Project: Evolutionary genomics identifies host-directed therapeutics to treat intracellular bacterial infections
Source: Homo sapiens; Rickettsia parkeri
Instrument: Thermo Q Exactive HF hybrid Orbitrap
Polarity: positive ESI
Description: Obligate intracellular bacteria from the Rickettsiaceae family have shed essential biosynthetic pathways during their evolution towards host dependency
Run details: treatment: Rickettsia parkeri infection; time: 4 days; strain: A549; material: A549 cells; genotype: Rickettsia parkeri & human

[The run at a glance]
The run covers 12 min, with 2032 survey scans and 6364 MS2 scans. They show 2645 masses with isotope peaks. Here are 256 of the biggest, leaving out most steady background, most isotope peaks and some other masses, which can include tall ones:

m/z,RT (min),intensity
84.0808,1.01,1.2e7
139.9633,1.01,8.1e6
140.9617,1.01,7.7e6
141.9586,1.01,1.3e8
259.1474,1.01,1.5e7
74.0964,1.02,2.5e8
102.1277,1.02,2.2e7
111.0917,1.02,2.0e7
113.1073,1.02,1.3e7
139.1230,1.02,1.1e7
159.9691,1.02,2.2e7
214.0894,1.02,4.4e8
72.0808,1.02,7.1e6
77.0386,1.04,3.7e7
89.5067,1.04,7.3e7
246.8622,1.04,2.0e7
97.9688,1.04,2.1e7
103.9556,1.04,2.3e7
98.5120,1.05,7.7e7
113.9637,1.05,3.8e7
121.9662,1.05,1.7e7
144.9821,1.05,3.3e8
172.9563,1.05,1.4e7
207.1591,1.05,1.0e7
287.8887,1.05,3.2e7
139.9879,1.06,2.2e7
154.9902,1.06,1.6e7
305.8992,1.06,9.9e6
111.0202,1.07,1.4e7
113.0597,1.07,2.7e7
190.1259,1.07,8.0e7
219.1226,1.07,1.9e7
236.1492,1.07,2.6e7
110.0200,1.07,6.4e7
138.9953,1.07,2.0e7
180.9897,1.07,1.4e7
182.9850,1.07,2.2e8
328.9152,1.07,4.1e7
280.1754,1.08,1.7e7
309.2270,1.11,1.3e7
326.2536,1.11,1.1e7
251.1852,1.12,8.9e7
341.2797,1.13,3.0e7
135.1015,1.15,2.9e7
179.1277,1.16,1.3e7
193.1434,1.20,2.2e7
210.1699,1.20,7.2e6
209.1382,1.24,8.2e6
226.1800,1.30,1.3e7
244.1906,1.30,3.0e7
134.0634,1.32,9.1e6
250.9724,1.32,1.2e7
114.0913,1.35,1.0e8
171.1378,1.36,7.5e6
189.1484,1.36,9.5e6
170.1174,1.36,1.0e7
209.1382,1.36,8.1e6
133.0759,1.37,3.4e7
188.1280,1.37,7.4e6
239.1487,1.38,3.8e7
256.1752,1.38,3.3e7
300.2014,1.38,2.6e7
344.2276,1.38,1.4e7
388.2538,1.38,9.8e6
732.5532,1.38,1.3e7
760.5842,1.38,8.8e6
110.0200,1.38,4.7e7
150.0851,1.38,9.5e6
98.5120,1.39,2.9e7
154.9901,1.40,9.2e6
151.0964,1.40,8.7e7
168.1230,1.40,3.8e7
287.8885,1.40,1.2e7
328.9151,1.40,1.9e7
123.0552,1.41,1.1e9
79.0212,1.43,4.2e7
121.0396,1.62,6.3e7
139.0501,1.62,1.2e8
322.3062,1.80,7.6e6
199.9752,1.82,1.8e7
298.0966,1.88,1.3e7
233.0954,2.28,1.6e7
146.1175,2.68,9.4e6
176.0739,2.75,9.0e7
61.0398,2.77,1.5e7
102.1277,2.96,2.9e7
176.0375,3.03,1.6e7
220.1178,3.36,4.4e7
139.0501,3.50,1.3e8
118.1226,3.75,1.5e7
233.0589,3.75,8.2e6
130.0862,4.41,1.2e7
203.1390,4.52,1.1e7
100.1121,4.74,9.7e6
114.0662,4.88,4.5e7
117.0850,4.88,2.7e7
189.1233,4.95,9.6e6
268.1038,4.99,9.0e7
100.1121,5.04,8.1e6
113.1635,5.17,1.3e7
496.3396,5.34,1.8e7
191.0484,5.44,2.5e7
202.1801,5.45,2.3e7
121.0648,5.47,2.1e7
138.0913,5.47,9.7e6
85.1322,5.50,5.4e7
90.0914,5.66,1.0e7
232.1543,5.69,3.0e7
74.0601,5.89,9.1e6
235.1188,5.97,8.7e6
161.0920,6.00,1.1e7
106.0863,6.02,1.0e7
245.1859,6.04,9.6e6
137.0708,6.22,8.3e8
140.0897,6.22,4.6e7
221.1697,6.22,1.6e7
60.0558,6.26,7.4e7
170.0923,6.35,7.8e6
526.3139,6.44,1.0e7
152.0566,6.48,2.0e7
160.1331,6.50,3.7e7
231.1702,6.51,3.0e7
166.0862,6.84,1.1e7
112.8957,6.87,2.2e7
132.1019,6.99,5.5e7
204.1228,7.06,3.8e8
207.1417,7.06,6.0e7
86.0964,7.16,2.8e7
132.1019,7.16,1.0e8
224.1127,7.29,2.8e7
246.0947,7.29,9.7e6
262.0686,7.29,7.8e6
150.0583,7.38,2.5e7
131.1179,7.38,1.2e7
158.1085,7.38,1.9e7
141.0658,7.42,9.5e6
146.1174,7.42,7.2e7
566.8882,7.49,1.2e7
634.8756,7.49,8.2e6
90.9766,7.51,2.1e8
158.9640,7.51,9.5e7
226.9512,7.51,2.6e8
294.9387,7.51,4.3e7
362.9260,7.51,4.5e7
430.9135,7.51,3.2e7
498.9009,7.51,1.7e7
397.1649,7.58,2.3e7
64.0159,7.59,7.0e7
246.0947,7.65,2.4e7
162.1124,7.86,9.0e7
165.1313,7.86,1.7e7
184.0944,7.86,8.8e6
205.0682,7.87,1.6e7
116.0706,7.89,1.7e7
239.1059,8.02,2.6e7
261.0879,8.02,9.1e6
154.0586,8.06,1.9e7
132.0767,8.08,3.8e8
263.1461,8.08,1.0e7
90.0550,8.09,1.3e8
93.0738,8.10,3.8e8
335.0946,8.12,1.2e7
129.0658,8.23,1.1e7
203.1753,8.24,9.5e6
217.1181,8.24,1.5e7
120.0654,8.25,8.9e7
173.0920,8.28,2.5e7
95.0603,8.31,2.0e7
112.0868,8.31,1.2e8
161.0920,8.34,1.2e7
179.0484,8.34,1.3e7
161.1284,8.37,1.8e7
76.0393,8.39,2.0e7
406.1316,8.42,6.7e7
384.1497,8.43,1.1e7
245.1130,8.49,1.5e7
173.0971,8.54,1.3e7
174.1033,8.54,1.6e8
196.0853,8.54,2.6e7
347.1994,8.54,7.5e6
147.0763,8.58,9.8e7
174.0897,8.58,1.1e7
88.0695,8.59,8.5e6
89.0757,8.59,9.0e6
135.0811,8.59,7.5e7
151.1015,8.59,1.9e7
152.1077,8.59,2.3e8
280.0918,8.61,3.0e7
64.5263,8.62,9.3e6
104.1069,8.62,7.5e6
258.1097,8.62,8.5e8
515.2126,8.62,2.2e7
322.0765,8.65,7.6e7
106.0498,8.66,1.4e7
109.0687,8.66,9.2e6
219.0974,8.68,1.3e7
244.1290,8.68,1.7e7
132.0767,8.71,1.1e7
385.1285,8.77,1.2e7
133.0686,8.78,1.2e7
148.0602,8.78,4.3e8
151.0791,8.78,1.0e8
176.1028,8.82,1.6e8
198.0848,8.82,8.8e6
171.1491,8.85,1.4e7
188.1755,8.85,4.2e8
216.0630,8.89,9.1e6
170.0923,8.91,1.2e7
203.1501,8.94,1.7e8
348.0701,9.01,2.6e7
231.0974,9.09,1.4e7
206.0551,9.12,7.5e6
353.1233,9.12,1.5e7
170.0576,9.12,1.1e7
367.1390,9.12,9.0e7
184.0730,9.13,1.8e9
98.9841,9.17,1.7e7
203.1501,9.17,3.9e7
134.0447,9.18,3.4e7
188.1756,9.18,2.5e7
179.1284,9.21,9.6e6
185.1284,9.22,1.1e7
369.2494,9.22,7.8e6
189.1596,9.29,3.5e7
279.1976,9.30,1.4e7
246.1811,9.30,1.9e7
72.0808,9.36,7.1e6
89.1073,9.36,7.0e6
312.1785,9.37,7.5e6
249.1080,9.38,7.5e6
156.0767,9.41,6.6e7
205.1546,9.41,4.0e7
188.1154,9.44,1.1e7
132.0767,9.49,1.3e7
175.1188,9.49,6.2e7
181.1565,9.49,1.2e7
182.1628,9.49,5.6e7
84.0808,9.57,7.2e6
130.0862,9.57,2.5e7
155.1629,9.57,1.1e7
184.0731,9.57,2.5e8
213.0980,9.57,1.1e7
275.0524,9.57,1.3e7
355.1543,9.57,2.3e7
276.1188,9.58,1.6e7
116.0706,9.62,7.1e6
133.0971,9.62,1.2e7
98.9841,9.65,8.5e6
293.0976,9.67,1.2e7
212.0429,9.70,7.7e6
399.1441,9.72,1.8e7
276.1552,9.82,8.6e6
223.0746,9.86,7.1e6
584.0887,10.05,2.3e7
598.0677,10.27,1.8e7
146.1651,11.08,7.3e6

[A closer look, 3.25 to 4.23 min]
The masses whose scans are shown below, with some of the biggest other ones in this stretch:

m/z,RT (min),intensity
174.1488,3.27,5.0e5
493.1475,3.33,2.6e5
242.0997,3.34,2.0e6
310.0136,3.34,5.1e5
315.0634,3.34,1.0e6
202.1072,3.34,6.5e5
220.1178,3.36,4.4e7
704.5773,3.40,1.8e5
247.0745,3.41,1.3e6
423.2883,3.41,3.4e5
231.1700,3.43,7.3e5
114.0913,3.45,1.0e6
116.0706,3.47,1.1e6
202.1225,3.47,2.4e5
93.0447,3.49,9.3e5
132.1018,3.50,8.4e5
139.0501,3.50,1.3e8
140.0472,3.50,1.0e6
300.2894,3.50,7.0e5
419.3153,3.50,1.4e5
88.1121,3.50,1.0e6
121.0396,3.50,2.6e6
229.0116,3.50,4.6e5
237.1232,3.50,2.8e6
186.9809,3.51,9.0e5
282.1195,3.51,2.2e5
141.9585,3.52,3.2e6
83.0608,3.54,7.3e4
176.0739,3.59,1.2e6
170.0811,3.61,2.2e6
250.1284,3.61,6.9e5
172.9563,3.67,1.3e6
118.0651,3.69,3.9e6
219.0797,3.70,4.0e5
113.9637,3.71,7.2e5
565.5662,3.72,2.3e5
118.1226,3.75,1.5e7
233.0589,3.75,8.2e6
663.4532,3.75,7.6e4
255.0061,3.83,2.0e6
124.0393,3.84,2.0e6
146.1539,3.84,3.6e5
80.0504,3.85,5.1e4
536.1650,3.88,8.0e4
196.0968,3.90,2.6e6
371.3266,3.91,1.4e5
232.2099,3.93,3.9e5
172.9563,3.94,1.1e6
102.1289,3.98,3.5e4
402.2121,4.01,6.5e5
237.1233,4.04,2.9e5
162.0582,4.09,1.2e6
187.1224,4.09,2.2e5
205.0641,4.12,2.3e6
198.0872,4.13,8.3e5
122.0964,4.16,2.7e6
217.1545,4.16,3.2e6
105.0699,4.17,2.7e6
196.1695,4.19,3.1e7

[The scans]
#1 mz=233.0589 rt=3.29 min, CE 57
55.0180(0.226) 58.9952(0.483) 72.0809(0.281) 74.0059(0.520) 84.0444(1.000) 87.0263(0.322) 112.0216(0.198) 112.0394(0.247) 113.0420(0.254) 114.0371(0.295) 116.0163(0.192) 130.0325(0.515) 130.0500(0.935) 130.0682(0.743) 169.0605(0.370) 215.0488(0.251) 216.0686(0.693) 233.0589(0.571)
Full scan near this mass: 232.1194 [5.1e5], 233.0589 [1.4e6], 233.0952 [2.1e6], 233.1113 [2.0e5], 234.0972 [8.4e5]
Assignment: Best ion formula, uncertain: C8H13N2O4S+. (p = 0.65) The spectrum may be mixed.
Peak assignments:
- 55.0180 C3H3O+
- 58.9952 C2H3S+
- 72.0809 C4H10N+
- 74.0059 C2H4NS+
- 84.0444 C4H6NO+
- 87.0263 C4H7S+
- 112.0216 C5H6NS+
- 112.0394 C5H6NO2+
- 113.0420 C6H9S+
- 114.0371 C5H8NS+
- 116.0163 C4H6NOS+
- 130.0325 C5H8NOS+
- 130.0500 C5H8NO3+
- 130.0682 C6H12NS+
- 169.0605 C7H9N2O3+ loss of CH4OS
- 215.0488 C8H11N2O3S+ loss of H2O
- 233.0589 precursor

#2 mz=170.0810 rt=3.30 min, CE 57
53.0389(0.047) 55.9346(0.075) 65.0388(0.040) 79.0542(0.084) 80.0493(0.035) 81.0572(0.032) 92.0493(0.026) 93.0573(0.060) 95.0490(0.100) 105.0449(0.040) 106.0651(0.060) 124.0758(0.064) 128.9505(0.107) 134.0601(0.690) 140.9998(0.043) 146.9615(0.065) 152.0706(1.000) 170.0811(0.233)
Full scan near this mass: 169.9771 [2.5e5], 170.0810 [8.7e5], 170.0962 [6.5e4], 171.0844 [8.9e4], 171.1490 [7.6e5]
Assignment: Likely pyridoxine, Cc1ncc(CO)c(CO)c1O (C8H11NO3, [M+H]+). (p = 0.89). Likely class: Pyridines and derivatives.
Peak assignments:
- 53.0389 C4H5+
- 79.0542 C6H7+ loss of C2H5NO3
- 95.0490 C6H7O+ loss of C2H5NO2
- 106.0651 C7H8N+ loss of CH2O2 + H2O
- 124.0758 C7H10NO+ loss of CH2O2
- 134.0601 C8H8NO+ loss of 2 H2O
- 152.0706 C8H10NO2+ loss of H2O
- 170.0811 precursor
Possible structures for C8H11NO3 [M+H]+ (probability):
- pyridoxine, Cc1ncc(CO)c(CO)c1O: 0.89
- none of these: 0.11

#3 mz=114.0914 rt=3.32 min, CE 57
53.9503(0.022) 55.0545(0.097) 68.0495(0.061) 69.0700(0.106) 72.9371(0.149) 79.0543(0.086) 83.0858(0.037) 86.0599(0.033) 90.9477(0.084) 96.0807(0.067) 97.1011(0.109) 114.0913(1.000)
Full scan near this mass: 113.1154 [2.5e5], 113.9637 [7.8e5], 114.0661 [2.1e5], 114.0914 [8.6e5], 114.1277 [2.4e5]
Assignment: Likely formula C6H11NO ([M+H]+, ion C6H12NO+). (p = 0.79) The spectrum may be mixed.
Peak assignments:
- 55.0545 C4H7+ loss of C2H5NO
- 68.0495 C4H6N+ loss of C2H6O
- 69.0700 C5H9+ loss of CH3NO
- 79.0543 C6H7+ loss of H2O + NH3
- 86.0599 C4H8NO+ loss of C2H4
- 96.0807 C6H10N+ loss of H2O
- 114.0913 precursor
Possible structures for C6H11NO [M+H]+ (probability):
- Caprolactam, OC1=NCCCCC1: 0.36
- none of these: 0.64

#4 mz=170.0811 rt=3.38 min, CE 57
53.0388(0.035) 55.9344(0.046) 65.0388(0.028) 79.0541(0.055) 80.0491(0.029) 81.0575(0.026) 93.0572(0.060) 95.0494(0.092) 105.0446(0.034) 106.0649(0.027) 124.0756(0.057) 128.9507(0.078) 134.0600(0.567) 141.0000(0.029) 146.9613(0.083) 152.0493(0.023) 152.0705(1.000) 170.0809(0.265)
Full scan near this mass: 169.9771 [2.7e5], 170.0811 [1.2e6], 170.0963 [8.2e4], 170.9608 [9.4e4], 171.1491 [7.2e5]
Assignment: Likely pyridoxine, Cc1ncc(CO)c(CO)c1O (C8H11NO3, [M+H]+). (p = 0.89).
Peak assignments:
- 79.0541 C6H7+ loss of C2H5NO3
- 95.0494 C6H7O+ loss of C2H5NO2
- 124.0756 C7H10NO+ loss of CH2O2
- 134.0600 C8H8NO+ loss of 2 H2O
- 152.0705 C8H10NO2+ loss of H2O
- 170.0809 precursor
Possible structures for C8H11NO3 [M+H]+ (probability):
- pyridoxine, Cc1ncc(CO)c(CO)c1O: 0.89
- none of these: 0.11

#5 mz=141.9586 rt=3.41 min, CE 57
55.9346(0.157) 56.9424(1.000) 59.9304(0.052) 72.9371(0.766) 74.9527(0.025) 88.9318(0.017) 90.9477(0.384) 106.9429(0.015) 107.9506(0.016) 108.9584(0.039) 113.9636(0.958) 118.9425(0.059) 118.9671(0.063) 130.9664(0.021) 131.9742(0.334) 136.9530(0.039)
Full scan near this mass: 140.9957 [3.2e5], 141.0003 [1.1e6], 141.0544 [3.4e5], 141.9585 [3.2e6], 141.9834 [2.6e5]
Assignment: Reads as inorganic or metal-containing ion. (p = 0.80)

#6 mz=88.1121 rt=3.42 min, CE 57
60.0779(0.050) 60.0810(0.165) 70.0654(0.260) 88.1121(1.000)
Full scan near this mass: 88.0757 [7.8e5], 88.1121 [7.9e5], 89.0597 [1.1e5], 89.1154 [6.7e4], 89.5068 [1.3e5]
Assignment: Composition C5H14N+; not identified further. A better scan would help confirm this. The spectrum may be mixed.

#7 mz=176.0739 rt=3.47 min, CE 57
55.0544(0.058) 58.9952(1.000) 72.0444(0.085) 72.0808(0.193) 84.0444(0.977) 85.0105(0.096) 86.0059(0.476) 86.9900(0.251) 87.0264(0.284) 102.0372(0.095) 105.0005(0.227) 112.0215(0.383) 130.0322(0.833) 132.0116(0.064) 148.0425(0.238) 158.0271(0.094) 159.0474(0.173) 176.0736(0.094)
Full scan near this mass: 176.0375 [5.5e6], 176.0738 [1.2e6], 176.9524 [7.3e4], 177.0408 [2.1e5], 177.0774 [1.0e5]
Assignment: Likely formula C7H13NO2S ([M+H]+, ion C7H14NO2S+). (p = 0.82) Likely class: Carboxylic acids and derivatives. The spectrum may be mixed.
Peak assignments:
- 55.0544 C4H7+
- 58.9952 C2H3S+
- 72.0444 C3H6NO+
- 72.0808 C4H10N+
- 84.0444 C4H6NO+ loss of C3H8OS
- 85.0105 C4H5S+ loss of C3H9NO2
- 86.0059 C3H4NS+ loss of C4H10O2
- 86.9900 C3H3OS+ loss of C4H11NO
- 87.0264 C4H7S+ loss of C3H7NO2
- 102.0372 C4H8NS+ loss of C3H6O2
- 105.0005 C3H5O2S+ loss of C4H9N
- 112.0215 C5H6NS+
- 130.0322 C5H8NOS+ loss of C2H6O
- 132.0116 C4H6NO2S+ loss of C3H8
- 148.0425 C5H10NO2S+ loss of C2H4
- 159.0474 C7H11O2S+ loss of NH3
- 176.0736 precursor
Possible structures for C7H13NO2S [M+H]+ (probability):
- 2-propyl-1,3-thiazolidine-4-carboxylic acid, CCCC1NC(C(=O)O)CS1: 0.18
- 2-propan-2-yl-1,3-thiazolidine-4-carboxylic acid, CC(C)C1NC(C(=O)O)CS1: 0.07
- none of these: 0.75

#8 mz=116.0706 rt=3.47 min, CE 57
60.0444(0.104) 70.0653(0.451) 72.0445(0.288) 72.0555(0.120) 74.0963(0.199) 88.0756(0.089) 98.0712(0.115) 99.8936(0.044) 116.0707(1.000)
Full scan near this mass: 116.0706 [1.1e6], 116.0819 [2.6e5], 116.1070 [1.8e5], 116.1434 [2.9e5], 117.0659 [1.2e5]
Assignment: [M+H]+ of C5H9NO2; a weak lead is Proline, O=C(O)C1CCCN1 or something close to it. (p = 0.54). Likely class: Carboxylic acids and derivatives.
Peak assignments:
- 60.0444 C2H6NO+ loss of C3H4O
- 70.0653 C4H8N+ loss of CH2O2
- 72.0445 C3H6NO+ loss of C2H4O
- 88.0756 C4H10NO+ loss of CO
- 116.0707 precursor
Possible structures for C5H9NO2 [M+H]+ (probability):
- Proline, O=C(O)C1CCCN1: 0.37
- none of these: 0.63

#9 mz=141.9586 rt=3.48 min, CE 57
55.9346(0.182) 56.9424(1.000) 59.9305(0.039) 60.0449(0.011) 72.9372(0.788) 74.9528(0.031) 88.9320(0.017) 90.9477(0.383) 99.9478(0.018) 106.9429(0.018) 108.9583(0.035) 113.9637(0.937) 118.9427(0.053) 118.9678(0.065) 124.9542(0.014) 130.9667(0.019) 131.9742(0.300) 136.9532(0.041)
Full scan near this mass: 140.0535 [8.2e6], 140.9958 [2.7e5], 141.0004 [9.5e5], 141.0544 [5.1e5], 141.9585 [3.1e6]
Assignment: Reads as inorganic or metal-containing ion. (p = 0.80)

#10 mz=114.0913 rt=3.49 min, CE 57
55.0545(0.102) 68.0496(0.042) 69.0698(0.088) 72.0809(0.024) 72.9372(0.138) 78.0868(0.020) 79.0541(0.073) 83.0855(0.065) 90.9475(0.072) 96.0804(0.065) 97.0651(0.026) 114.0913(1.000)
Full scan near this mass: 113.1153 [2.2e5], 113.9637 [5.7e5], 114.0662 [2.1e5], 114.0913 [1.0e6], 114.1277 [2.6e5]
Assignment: Composition C6H12NO+; not identified further. (p = 1.00) The spectrum may be mixed.
Peak assignments:
- 55.0545 C4H7+ loss of C2H5NO
- 68.0496 C4H6N+ loss of C2H6O
- 69.0698 C5H9+ loss of CH3NO
- 72.0809 C4H10N+ loss of C2H2O
- 79.0541 C6H7+ loss of H2O + NH3
- 96.0804 C6H10N+ loss of H2O
- 97.0651 C6H9O+ loss of NH3
- 114.0913 precursor

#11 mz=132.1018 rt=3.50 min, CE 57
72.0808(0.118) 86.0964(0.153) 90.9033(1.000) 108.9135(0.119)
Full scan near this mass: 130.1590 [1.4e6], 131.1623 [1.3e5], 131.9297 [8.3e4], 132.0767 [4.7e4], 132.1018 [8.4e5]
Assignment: Likely formula C6H13NO2 ([M+H]+, ion C6H14NO2+). Much of the strong signal is not assigned to this ion.

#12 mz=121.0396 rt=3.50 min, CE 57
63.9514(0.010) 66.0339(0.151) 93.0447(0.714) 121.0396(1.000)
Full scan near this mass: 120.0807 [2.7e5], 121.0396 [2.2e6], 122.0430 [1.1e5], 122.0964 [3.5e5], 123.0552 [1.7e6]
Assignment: Likely formula C6H4N2O ([M+H]+, ion C6H5N2O+). (p = 0.91).
Peak assignments:
- 66.0339 C4H4N+ loss of C2HNO
- 93.0447 C5H5N2+ loss of CO
- 121.0396 precursor

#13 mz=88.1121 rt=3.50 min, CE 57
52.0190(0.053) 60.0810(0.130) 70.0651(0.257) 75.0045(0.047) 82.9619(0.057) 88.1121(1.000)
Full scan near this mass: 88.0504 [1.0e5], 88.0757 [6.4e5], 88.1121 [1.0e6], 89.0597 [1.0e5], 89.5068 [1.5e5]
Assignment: Composition C5H14N+; not identified further. A better scan would help confirm this.

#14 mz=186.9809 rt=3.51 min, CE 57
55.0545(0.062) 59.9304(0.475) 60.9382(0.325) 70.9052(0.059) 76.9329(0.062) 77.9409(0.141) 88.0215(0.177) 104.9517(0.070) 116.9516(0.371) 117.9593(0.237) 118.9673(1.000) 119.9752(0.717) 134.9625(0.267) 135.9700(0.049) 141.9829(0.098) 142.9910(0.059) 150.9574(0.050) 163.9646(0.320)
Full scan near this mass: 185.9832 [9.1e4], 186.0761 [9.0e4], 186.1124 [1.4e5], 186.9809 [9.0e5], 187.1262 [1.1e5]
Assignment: Reads as inorganic or metal-containing ion. (p = 0.80)

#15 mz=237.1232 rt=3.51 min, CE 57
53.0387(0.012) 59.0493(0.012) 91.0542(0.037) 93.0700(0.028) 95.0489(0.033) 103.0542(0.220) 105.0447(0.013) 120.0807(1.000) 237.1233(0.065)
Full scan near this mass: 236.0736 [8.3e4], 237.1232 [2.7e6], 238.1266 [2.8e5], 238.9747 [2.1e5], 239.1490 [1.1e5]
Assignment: Likely formula C12H16N2O3 ([M+H]+, ion C12H17N2O3+). (p = 0.95). Likely class: Carboxylic acids and derivatives.
Peak assignments:
- 103.0542 C8H7+
- 120.0807 C8H10N+
- 237.1233 precursor

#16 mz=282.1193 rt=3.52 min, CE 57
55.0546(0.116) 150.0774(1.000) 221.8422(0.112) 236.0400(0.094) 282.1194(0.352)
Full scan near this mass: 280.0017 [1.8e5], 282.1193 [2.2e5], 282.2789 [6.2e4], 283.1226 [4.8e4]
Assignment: Best ion formula, uncertain: C11H16N5O4+. (p = 0.78).
Peak assignments:
- 55.0546 C4H7+
- 150.0774 C6H8N5+
- 282.1194 precursor

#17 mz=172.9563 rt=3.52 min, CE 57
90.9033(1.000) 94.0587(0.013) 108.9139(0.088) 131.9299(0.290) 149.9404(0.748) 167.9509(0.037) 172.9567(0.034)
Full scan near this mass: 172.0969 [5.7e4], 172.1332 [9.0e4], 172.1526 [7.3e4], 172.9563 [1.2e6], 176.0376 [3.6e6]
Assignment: Reads as inorganic or metal-containing ion. (p = 0.80)

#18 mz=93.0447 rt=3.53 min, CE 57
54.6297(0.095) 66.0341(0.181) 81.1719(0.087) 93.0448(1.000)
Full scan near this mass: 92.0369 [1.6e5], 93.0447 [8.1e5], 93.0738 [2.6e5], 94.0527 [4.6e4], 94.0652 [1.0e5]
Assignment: Appears at about the same time as scan 12, whose fragments include this mass, so it may be a piece broken off in the ion source. Going by this scan only: Composition C5H5N2+; not identified further. Possibly formed in the source.

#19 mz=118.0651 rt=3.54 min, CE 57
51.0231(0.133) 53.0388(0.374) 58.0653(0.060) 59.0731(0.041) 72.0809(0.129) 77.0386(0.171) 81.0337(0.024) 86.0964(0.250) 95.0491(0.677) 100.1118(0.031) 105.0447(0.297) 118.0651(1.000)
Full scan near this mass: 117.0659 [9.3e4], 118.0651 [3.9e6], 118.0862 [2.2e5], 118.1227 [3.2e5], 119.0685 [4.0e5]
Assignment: Composition C8H8N+; not identified further.

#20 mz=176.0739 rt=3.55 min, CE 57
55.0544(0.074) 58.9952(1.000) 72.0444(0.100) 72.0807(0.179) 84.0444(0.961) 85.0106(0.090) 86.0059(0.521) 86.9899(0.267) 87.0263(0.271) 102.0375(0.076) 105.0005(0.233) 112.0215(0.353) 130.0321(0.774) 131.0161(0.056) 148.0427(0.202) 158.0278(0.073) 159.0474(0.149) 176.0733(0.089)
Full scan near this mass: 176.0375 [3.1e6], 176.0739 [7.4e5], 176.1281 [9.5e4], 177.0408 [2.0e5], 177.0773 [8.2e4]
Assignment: Likely formula C7H13NO2S ([M+H]+, ion C7H14NO2S+). (p = 0.82) The spectrum may be mixed.
Peak assignments:
- 55.0544 C4H7+
- 58.9952 C2H3S+
- 72.0444 C3H6NO+
- 72.0807 C4H10N+
- 84.0444 C4H6NO+ loss of C3H8OS
- 85.0106 C4H5S+ loss of C3H9NO2
- 86.0059 C3H4NS+ loss of C4H10O2
- 86.9899 C3H3OS+ loss of C4H11NO
- 87.0263 C4H7S+ loss of C3H7NO2
- 102.0375 C4H8NS+ loss of C3H6O2
- 105.0005 C3H5O2S+ loss of C4H9N
- 112.0215 C5H6NS+
- 130.0321 C5H8NOS+ loss of C2H6O
- 131.0161 C5H7O2S+ loss of C2H7N
- 148.0427 C5H10NO2S+ loss of C2H4
- 159.0474 C7H11O2S+ loss of NH3
- 176.0733 precursor
Possible structures for C7H13NO2S [M+H]+ (probability):
- 2-propyl-1,3-thiazolidine-4-carboxylic acid, CCCC1NC(C(=O)O)CS1: 0.18
- 2-propan-2-yl-1,3-thiazolidine-4-carboxylic acid, CC(C)C1NC(C(=O)O)CS1: 0.07
- none of these: 0.75

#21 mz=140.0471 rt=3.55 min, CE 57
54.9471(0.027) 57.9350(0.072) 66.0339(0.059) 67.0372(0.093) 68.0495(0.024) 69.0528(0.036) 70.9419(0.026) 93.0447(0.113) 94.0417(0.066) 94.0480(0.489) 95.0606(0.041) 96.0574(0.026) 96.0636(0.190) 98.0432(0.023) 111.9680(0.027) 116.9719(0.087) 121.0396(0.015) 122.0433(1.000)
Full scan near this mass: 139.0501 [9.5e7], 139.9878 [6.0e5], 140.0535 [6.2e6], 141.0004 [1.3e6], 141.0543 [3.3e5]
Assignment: Low-mass fragments fit 93.0447 C5H5N2+, 66.0339 C4H4N+. Formula: undetermined. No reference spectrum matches. The spectrum may be mixed.

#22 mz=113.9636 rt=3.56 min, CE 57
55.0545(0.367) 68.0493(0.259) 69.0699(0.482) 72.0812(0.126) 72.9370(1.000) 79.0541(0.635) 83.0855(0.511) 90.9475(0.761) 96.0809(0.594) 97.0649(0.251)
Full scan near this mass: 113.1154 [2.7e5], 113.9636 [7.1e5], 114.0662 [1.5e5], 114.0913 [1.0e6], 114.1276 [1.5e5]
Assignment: Likely iron adduct ion: FeC2H4NO+. (p = 0.97) The spectrum may be mixed.

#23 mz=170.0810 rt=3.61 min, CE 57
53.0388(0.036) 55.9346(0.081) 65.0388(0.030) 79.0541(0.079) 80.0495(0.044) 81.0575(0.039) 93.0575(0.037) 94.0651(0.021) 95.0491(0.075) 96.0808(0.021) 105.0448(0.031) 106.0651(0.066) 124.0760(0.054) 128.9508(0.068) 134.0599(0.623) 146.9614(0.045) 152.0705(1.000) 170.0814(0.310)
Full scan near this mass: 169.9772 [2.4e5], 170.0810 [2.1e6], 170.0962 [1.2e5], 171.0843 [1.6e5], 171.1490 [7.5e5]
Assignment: [M+H]+, C8H11NO3, Cc1ncc(CO)c(CO)c1O, pyridoxine [level 2]. Belongs to Pyridines and derivatives.
Peak assignments:
- 53.0388 C4H5+
- 65.0388 C5H5+
- 79.0541 C6H7+ loss of C2H5NO3
- 80.0495 C5H6N+ loss of C3H6O3
- 94.0651 C6H8N+ loss of C2H4O3
- 95.0491 C6H7O+ loss of C2H5NO2
- 96.0808 C6H10N+ loss of C2H2O3
- 106.0651 C7H8N+ loss of CH2O2 + H2O
- 124.0760 C7H10NO+ loss of CH2O2
- 134.0599 C8H8NO+ loss of 2 H2O
- 152.0705 C8H10NO2+ loss of H2O
- 170.0814 precursor

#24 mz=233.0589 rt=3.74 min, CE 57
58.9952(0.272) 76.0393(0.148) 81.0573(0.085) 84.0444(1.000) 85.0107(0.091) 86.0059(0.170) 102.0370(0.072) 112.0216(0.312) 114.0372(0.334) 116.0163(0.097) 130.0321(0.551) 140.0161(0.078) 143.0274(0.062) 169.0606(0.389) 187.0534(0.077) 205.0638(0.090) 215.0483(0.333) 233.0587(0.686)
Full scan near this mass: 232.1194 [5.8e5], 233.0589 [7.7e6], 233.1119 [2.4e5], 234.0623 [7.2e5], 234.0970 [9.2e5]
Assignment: Composition C8H13N2O4S+; not identified further. (p = 0.93). Likely class: Carboxylic acids and derivatives.
Peak assignments:
- 58.9952 C2H3S+
- 76.0393 C2H6NO2+
- 84.0444 C4H6NO+
- 85.0107 C4H5S+
- 86.0059 C3H4NS+
- 102.0370 C4H8NS+
- 112.0216 C5H6NS+
- 114.0372 C5H8NS+
- 116.0163 C4H6NOS+
- 130.0321 C5H8NOS+
- 140.0161 C6H6NOS+ loss of C2H7NO3
- 143.0274 C5H7N2OS+ loss of C3H6O3
- 169.0606 C7H9N2O3+ loss of CH4OS
- 187.0534 C7H11N2O2S+ loss of CH2O2
- 205.0638 C7H13N2O3S+ loss of CO
- 215.0483 C8H11N2O3S+ loss of H2O
- 233.0587 precursor

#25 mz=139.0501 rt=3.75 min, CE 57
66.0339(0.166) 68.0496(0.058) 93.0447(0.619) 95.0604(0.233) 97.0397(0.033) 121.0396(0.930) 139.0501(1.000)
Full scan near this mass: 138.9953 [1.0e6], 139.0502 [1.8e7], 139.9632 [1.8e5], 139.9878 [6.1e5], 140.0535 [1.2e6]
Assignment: Urocanic acid, C6H6N2O2, [M+H]+, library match (level 2). SMILES O=C(O)C=Cc1cnc[nH]1.
Peak assignments:
- 66.0339 C4H4N+ loss of C2H3NO2
- 68.0496 C4H6N+ loss of C2HNO2
- 93.0447 C5H5N2+ loss of CH2O2
- 95.0604 C5H7N2+ loss of CO2
- 97.0397 C4H5N2O+ loss of C2H2O
- 121.0396 C6H5N2O+ loss of H2O
- 139.0501 precursor

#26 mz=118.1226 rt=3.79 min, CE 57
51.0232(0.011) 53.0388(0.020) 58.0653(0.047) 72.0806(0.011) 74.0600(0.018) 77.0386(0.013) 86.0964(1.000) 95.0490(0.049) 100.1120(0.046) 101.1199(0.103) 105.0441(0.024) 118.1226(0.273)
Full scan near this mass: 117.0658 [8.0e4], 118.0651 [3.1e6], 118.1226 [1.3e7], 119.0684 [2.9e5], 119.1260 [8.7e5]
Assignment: Composition C6H16NO+; not identified further. (p = 1.00).
Peak assignments:
- 58.0653 C3H8N+ loss of C3H8O
- 86.0964 C5H12N+ loss of CH4O
- 100.1120 C6H14N+ loss of H2O
- 118.1226 precursor
Possible structures for C6H15NO [M+H]+ (probability):
- N,N-diethylethanamine oxide, CC[N+]([O-])(CC)CC: 0.11
- none of these: 0.89

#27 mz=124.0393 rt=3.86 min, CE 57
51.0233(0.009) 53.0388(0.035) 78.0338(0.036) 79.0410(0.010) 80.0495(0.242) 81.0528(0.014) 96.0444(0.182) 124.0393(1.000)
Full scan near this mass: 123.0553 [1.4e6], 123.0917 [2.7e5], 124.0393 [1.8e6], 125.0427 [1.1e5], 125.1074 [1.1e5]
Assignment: [M+H]+, C6H5NO2, O=C(O)c1cccnc1, nicotinic acid [level 2] The spectrum does not separate it from Isonicotinic acid (O=C(O)c1ccncc1).
Peak assignments:
- 53.0388 C4H5+ loss of C2HNO2
- 78.0338 C5H4N+ loss of CH2O2
- 80.0495 C5H6N+ loss of CO2
- 96.0444 C5H6NO+ loss of CO
- 124.0393 precursor

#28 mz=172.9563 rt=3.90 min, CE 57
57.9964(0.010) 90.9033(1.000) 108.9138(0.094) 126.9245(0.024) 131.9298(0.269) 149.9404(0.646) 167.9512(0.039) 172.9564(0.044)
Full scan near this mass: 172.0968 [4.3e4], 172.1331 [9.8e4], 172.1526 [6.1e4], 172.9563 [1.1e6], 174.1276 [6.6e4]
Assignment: Reads as inorganic or metal-containing ion. (p = 0.80)

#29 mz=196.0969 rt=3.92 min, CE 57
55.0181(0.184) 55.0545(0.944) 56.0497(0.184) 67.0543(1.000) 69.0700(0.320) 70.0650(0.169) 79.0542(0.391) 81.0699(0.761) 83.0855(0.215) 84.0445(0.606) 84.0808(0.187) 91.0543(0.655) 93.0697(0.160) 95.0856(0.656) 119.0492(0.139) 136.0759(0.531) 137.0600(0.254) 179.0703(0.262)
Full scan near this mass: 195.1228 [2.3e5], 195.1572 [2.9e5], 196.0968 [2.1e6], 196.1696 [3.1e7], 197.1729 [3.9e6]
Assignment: Likely formula C10H13NO3 ([M+H]+, ion C10H14NO3+). (p = 0.95).
Peak assignments:
- 55.0181 C3H3O+
- 55.0545 C4H7+
- 56.0497 C3H6N+
- 67.0543 C5H7+
- 69.0700 C5H9+
- 70.0650 C4H8N+
- 79.0542 C6H7+
- 81.0699 C6H9+
- 83.0855 C6H11+
- 84.0445 C4H6NO+
- 84.0808 C5H10N+
- 91.0543 C7H7+
- 93.0697 C7H9+
- 95.0856 C7H11+
- 119.0492 C8H7O+ loss of C2H7NO2
- 136.0759 C8H10NO+ loss of C2H4O2
- 137.0600 C8H9O2+ loss of C2H5NO
- 179.0703 C10H11O3+ loss of NH3
Possible structures for C10H13NO3 [M+H]+ (probability):
- Tyrosine methyl ester, COC(=O)C(N)Cc1ccc(O)cc1: 0.12
- none of these: 0.88

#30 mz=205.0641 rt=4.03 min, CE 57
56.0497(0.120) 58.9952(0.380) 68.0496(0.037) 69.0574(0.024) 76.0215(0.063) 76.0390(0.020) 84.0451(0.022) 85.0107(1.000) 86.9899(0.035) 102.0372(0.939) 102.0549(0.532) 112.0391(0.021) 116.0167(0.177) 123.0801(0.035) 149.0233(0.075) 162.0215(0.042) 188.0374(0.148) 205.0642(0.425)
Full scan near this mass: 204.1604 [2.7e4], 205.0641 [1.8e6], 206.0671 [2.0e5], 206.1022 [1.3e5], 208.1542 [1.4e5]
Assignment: Composition C7H13N2O3S+; not identified further. (p = 1.00).
Peak assignments:
- 56.0497 C3H6N+
- 58.9952 C2H3S+
- 76.0215 C2H6NS+
- 85.0107 C4H5S+
- 102.0372 C4H8NS+
- 102.0549 C4H8NO2+
- 116.0167 C4H6NOS+ loss of C3H7NO2
- 162.0215 C5H8NO3S+ loss of C2H5N
- 188.0374 C7H10NO3S+ loss of NH3
- 205.0642 precursor

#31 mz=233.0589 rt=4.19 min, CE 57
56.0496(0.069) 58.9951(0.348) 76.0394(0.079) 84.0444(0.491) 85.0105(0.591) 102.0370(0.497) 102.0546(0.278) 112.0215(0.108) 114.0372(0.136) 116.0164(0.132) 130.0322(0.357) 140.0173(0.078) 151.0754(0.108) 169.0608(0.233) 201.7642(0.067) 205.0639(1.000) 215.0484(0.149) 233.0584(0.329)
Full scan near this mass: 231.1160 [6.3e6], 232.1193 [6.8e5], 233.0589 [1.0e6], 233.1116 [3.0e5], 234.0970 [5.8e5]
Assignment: Composition C8H13N2O4S+; not identified further. (p = 0.98). Likely class: Carboxylic acids and derivatives.
Peak assignments:
- 56.0496 C3H6N+
- 58.9951 C2H3S+
- 76.0394 C2H6NO2+
- 84.0444 C4H6NO+
- 85.0105 C4H5S+
- 102.0370 C4H8NS+
- 102.0546 C4H8NO2+
- 112.0215 C5H6NS+
- 114.0372 C5H8NS+
- 116.0164 C4H6NOS+
- 130.0322 C5H8NOS+
- 140.0173 C6H6NOS+ loss of C2H7NO3
- 169.0608 C7H9N2O3+ loss of CH4OS
- 205.0639 C7H13N2O3S+ loss of CO
- 215.0484 C8H11N2O3S+ loss of H2O
- 233.0584 precursor

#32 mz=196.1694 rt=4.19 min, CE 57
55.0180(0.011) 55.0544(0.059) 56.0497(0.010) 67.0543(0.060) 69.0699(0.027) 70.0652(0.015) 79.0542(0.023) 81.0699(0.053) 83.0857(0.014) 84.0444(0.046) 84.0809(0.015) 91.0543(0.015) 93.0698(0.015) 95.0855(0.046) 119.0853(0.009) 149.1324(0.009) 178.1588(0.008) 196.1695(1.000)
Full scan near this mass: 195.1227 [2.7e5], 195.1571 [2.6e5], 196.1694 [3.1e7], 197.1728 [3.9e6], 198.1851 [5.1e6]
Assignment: Likely formula C12H21NO ([M+H]+, ion C12H22NO+). (p = 0.74).
Peak assignments:
- 55.0180 C3H3O+
- 55.0544 C4H7+
- 56.0497 C3H6N+
- 67.0543 C5H7+
- 69.0699 C5H9+
- 70.0652 C4H8N+
- 79.0542 C6H7+
- 81.0699 C6H9+
- 83.0857 C6H11+
- 84.0444 C4H6NO+
- 84.0809 C5H10N+
- 91.0543 C7H7+
- 93.0698 C7H9+
- 95.0855 C7H11+
- 119.0853 C9H11+
- 149.1324 C11H17+ loss of CH5NO
- 178.1588 C12H20N+ loss of H2O
- 196.1695 precursor
Possible structures for C12H21NO [M+H]+ (probability):
- 5-[(E)-oct-1-enyl]pyrrolidin-2-one, CCCCCCC=CC1CCC(=O)N1: 0.16
- none of these: 0.84

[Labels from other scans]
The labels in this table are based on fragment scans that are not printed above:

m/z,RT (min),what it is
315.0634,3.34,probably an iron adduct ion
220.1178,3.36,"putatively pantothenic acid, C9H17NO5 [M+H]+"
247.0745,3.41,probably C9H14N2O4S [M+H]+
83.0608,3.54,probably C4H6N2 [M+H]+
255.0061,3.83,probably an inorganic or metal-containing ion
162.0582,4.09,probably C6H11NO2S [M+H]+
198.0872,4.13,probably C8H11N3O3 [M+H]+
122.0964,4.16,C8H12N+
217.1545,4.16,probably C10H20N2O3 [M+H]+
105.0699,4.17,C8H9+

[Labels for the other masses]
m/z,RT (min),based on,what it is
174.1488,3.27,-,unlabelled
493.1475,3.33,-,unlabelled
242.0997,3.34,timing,probably [M+Na]+ of the molecule that gives 220.1178 (putatively pantothenic acid)
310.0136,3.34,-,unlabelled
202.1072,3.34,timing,probably [M+H-H2O]+ of the molecule that gives 220.1178 (putatively pantothenic acid)
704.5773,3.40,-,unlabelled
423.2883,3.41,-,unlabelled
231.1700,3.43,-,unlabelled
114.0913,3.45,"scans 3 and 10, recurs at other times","probably C6H11NO [M+H]+ (the spectrum may be mixed) (perhaps background, or a peak's tail)"
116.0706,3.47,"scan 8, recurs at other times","tentatively Proline or an isomer, C5H9NO2 [M+H]+ (perhaps background, or a peak's tail)"
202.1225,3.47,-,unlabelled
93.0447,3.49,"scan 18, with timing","C5H5N2+, probably an in-source fragment of the molecule that gives 139.0501 (putatively Urocanic acid)"
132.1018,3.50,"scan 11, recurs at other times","probably C6H13NO2 [M+H]+ (the spectrum may be mixed) (perhaps background, or a peak's tail)"
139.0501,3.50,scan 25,"putatively Urocanic acid, C6H6N2O2 [M+H]+"
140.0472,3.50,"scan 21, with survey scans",probably an isotope peak of 139.0501
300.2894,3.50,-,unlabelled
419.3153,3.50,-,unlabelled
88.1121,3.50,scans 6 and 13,probably C5H14N+ (the spectrum may be mixed)
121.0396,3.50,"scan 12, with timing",probably [M+H-H2O]+ of the molecule that gives 139.0501 (putatively Urocanic acid)
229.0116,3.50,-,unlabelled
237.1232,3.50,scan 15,probably C12H16N2O3 [M+H]+
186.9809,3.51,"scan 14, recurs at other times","probably an inorganic or metal-containing ion (perhaps background, or a peak's tail)"
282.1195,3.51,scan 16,tentatively C11H16N5O4+
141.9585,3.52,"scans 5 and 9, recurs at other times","probably an inorganic or metal-containing ion (perhaps background, or a peak's tail)"
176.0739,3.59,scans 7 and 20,probably C7H13NO2S [M+H]+ (the spectrum may be mixed)
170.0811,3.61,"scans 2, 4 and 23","likely pyridoxine, C8H11NO3 [M+H]+"
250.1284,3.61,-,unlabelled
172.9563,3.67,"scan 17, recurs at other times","probably an inorganic or metal-containing ion (perhaps background, or a peak's tail)"
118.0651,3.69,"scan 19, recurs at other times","probably C8H8N+ (perhaps background, or a peak's tail)"
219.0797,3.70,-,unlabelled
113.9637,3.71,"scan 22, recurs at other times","probably an iron adduct ion (perhaps background, or a peak's tail)"
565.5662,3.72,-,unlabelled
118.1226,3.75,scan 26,C6H16NO+
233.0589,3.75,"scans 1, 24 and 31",tentatively C8H13N2O4S+ (the spectrum may be mixed)
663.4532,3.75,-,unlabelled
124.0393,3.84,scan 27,"putatively nicotinic acid or an isomer, C6H5NO2 [M+H]+"
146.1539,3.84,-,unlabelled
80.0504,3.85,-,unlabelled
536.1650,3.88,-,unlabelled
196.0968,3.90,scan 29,probably C10H13NO3 [M+H]+
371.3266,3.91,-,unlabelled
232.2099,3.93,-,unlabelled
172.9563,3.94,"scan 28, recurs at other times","probably an inorganic or metal-containing ion (perhaps background, or a peak's tail)"
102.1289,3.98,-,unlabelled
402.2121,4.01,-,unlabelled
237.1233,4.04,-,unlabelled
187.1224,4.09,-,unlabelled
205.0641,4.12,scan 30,C7H13N2O3S+
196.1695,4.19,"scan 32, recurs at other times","probably C12H21NO [M+H]+ (perhaps background, or a peak's tail)"

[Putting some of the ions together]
- At 3.36 min, 3 masses probably come from one molecule, putatively pantothenic acid (C9H17NO5): 220.1178 [M+H]+, 242.0997 [M+Na]+ and 202.1072 [M+H-H2O]+.
- At 3.50 min, 3 masses probably come from one molecule, putatively Urocanic acid (C6H6N2O2): 139.0501 [M+H]+, 121.0396 [M+H-H2O]+ and 93.0447 fragment.